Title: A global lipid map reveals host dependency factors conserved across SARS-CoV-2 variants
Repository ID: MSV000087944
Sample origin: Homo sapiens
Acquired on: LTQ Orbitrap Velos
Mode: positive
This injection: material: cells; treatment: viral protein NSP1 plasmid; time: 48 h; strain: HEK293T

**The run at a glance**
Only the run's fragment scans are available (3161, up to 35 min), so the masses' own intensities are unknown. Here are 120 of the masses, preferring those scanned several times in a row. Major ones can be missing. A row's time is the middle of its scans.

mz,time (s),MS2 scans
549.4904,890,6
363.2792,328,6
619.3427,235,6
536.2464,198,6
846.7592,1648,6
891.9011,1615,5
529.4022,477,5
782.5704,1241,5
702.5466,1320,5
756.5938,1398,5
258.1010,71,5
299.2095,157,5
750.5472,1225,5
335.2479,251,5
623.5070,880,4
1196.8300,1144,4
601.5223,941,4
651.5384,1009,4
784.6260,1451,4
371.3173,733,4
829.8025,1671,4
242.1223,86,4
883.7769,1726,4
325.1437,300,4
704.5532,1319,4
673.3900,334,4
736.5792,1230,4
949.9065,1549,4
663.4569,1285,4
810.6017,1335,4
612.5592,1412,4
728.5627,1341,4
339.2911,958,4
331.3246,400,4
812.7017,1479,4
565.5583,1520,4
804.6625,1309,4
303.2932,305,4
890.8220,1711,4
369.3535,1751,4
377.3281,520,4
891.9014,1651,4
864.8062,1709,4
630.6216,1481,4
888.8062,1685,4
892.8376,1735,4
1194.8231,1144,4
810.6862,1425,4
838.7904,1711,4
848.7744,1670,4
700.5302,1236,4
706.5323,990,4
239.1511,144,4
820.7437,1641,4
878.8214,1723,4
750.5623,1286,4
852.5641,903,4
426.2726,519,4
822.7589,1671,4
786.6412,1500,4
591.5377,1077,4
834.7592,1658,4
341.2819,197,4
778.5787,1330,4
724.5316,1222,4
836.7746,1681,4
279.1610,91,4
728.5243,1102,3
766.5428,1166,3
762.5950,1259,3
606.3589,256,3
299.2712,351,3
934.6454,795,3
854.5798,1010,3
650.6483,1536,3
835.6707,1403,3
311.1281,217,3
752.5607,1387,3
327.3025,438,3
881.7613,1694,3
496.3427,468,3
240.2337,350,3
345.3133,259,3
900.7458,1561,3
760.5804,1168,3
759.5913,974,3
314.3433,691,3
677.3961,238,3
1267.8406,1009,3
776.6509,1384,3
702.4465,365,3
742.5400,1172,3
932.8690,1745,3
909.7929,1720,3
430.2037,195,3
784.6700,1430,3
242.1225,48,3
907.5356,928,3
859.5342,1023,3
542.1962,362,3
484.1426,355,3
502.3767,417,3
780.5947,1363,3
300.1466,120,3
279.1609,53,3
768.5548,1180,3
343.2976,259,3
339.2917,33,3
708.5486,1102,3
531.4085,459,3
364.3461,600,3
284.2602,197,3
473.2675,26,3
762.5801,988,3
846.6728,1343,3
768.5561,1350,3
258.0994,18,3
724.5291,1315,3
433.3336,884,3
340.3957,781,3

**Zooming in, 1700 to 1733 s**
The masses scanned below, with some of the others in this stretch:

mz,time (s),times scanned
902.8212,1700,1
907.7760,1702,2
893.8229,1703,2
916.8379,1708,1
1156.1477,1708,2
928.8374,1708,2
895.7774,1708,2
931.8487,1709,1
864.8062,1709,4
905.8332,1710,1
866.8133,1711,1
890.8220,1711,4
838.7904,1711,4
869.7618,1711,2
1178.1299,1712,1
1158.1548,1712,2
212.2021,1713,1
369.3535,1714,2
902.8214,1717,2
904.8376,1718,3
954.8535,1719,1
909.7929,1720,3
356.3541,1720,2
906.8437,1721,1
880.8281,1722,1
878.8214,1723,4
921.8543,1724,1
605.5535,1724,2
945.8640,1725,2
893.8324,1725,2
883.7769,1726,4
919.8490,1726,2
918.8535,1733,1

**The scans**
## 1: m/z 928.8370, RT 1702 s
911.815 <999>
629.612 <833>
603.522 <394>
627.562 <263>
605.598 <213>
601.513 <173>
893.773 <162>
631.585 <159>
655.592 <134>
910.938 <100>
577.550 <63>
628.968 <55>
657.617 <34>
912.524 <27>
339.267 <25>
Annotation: Composition C59H110NO6+; not identified further. Confidence 1.00.
Peak assignments:
  627.562 = C41H73NO3+•
  629.612 = C39H81O5+
  655.592 = C40H79O6+
  911.815 = C59H107O6+ loss of NH3

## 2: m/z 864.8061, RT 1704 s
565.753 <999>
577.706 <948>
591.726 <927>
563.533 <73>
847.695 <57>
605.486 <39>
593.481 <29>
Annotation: Ion formula probably C54H106NO6+.

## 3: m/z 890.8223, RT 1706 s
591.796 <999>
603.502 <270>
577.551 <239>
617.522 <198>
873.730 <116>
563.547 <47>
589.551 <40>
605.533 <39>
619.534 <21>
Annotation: Ion formula probably C56H108NO6+.

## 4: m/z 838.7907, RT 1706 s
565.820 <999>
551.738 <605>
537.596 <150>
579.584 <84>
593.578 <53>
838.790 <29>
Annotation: Ion formula probably C52H104NO6+. A better scan would help confirm this. Much of the strong signal is not assigned to this ion.

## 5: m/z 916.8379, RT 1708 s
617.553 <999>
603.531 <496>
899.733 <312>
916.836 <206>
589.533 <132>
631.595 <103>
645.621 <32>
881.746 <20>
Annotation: Ion formula probably C58H110NO6+.
Peak assignments:
  617.553 = C40H73O4+
  631.595 = C41H77NO3+•
  916.836 = C58H110NO6+ precursor

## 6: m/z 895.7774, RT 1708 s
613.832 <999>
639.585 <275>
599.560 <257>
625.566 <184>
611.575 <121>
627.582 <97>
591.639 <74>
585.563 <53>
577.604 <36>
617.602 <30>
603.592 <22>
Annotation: Composition C56H104NaO6+; not identified further. A better scan would help confirm this.

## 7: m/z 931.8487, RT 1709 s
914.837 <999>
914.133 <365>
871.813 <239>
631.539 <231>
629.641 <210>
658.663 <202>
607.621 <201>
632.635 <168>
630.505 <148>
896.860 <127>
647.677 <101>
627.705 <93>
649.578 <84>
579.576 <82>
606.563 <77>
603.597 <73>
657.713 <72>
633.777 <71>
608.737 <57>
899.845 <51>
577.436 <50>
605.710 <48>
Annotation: Ion formula probably C58H111N2O6+. Another ion of the same compound would help confirm this.

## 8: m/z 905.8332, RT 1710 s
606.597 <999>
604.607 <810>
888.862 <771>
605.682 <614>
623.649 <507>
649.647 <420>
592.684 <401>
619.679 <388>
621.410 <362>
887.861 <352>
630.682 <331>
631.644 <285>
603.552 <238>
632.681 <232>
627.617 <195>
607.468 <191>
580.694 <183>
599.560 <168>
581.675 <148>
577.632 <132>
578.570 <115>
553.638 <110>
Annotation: Ion formula probably C56H109N2O6+. Another ion of the same compound would help confirm this.

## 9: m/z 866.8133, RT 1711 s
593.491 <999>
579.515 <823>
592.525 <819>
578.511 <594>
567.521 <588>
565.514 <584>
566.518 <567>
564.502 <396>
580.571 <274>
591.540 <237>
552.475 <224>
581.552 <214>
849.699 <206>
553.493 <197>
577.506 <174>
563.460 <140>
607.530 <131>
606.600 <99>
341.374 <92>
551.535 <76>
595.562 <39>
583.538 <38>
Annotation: Ion formula probably C54H106NO6+. What was isolated is the M+2 isotope of that ion.

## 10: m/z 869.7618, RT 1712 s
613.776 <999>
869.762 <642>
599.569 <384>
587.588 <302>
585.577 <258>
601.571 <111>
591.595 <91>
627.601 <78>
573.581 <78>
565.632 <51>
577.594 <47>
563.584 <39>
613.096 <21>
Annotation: Ion formula probably C56H101O6+. A better scan would help confirm this. Much of the strong signal is not assigned to this ion.

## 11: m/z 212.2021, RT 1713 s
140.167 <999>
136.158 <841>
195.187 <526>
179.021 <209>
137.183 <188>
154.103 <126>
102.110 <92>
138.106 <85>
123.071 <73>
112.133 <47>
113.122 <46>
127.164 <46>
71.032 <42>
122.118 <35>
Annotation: Composition C13H26NO+; not identified further. A better scan would help confirm this. Much of the strong signal is not assigned to this ion.

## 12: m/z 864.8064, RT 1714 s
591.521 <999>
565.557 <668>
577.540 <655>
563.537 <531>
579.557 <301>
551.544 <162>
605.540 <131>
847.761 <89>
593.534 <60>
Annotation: Ion formula probably C54H106NO6+.

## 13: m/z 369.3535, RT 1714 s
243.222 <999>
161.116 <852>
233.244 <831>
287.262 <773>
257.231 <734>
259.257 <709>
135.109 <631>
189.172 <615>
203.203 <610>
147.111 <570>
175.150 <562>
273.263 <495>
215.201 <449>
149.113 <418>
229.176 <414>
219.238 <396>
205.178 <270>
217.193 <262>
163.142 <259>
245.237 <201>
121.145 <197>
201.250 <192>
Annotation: Composition C27H45+; not identified further. A better scan would help confirm this. Much of the strong signal is not assigned to this ion.

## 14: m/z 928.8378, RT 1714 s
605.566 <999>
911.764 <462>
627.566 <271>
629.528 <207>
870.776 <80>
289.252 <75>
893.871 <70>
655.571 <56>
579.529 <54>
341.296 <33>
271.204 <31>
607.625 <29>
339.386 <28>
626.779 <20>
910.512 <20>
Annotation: Composition C59H110NO6+; not identified further. A better scan would help confirm this.

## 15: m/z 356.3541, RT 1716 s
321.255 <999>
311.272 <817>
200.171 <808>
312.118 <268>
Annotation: Composition C22H46NO2+; not identified further. Much of the strong signal is not assigned to this ion.

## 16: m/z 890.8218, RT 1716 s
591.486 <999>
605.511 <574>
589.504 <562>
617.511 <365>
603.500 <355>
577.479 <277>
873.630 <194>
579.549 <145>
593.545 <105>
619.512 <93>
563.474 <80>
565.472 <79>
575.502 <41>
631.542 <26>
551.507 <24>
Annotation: Composition C56H108NO6+; not identified further. A better scan would help confirm this.

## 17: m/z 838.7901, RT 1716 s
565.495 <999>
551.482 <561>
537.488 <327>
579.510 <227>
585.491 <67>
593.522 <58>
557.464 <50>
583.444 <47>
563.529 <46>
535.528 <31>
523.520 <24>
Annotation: Ion formula probably C52H104NO6+. A better scan would help confirm this. Much of the strong signal is not assigned to this ion.

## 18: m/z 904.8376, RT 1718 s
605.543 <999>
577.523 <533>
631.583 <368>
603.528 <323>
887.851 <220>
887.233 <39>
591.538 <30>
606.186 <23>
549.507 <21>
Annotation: Composition C57H110NO6+; not identified further. Confidence 0.96. Likely class: Glycerolipids. A better scan would help confirm this.
Peak assignments:
  577.523 = C37H69O4+
  605.543 = C38H71NO4+•

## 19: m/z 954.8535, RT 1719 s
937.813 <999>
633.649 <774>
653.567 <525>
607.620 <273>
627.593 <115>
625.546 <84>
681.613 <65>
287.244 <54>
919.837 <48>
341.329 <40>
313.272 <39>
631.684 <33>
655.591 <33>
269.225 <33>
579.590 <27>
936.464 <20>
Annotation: Composition C61H112NO6+; not identified further.

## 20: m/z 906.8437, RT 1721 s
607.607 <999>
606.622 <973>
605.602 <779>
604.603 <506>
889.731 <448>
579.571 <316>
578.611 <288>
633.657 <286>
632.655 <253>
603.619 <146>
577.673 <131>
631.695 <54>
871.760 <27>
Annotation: Composition C57H110NO6+; not identified further. What was isolated is the M+2 isotope of that ion.

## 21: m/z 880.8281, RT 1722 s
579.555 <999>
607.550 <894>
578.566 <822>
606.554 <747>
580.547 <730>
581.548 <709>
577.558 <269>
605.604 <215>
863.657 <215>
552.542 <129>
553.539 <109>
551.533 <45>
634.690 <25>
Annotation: Ion formula probably C55H108NO6+. What was isolated is the M+2 isotope of that ion.

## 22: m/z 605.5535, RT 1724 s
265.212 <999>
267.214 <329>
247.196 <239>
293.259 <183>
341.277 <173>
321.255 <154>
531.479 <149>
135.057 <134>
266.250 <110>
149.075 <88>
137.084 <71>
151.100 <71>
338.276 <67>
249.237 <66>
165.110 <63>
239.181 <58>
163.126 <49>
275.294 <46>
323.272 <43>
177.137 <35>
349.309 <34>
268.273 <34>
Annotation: Ion formula probably C39H73O4+. A better scan would help confirm this. Much of the strong signal is not assigned to this ion.

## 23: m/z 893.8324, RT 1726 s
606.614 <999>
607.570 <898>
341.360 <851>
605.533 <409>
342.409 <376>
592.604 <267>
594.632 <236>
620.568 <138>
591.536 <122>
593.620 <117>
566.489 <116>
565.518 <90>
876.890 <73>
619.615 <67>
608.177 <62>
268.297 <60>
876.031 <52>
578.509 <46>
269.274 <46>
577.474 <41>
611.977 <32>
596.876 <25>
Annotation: Ion formula probably C55H109N2O6+. Another ion of the same compound would help confirm this.

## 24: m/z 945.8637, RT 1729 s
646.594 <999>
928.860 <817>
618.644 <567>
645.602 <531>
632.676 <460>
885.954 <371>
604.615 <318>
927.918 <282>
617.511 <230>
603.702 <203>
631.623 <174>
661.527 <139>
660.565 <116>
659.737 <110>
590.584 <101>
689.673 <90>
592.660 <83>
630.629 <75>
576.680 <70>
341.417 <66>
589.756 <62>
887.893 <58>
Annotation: Ion formula probably C59H113N2O6+. Another ion of the same compound would help confirm this. Confidence 0.75.
Peak assignments:
  632.676 = C43H86NO+
  646.594 = C42H78O4+•
  928.860 = C59H112N2O5+•

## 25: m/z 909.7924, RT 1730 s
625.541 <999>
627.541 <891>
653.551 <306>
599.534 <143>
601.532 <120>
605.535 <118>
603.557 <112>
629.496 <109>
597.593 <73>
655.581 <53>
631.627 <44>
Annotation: Likely formula C57H106O6 ([M+Na]+, ion C57H106NaO6+). Confidence 0.92. Likely class: Glycerolipids. A better scan would help confirm this.
Peak assignments:
  603.557 = C36H75O6+
  625.541 = C36H74NaO6+
  653.551 = C41H74NaO4+

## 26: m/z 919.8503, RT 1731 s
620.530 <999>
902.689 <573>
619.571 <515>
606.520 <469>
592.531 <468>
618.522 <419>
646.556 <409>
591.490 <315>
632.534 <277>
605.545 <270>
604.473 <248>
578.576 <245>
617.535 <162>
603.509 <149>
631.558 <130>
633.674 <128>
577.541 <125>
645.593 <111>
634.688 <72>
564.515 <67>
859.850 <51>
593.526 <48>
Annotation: Ion formula probably C57H111N2O6+. Another ion of the same compound would help confirm this.

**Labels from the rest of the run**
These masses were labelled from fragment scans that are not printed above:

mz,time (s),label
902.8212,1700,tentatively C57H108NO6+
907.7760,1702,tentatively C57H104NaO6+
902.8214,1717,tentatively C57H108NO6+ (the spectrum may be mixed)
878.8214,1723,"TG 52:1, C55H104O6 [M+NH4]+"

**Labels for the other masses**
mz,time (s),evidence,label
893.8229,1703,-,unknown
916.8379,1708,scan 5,tentatively C58H110NO6+
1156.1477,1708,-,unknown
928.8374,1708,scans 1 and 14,C59H110NO6+
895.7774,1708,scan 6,probably C56H104NaO6+
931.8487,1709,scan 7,tentatively C58H111N2O6+
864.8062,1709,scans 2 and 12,tentatively C54H106NO6+
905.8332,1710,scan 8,tentatively C56H109N2O6+
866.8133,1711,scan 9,perhaps an isotope peak of C54H106NO6+
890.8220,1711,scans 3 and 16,tentatively C56H108NO6+
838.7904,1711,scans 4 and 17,tentatively C52H104NO6+ (the spectrum may be mixed)
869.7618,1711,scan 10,tentatively C56H101O6+ (the spectrum may be mixed)
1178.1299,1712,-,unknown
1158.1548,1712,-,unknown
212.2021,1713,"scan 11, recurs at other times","probably C13H26NO+ (the spectrum may be mixed) (perhaps background, or a peak's tail)"
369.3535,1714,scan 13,probably C27H45+ (the spectrum may be mixed)
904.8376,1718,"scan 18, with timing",probably [M+NH4]+ of the molecule that gives 909.7929 (C57H106O6)
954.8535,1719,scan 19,probably C61H112NO6+
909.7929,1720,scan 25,probably C57H106O6 [M+Na]+
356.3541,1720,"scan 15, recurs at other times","probably C22H46NO2+ (the spectrum may be mixed) (perhaps background, or a peak's tail)"
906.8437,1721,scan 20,perhaps an isotope peak of C57H110NO6+
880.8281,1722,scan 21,perhaps an isotope peak of C55H108NO6+
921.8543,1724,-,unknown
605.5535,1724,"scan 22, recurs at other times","tentatively C39H73O4+ (the spectrum may be mixed) (perhaps background, or a peak's tail)"
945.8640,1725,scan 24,tentatively C59H113N2O6+
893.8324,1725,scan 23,tentatively C55H109N2O6+
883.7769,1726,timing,probably [M+Na]+ of the molecule that gives 878.8214 (TG 52:1)
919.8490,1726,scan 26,tentatively C57H111N2O6+
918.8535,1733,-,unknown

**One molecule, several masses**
- At 1720 s, 2 masses probably come from one molecule, C57H106O6: 909.7929 [M+Na]+ and 904.8376 [M+NH4]+.
- At 1723 s, 2 masses probably come from one molecule, TG 52:1 (C55H104O6): 878.8214 [M+NH4]+ and 883.7769 [M+Na]+.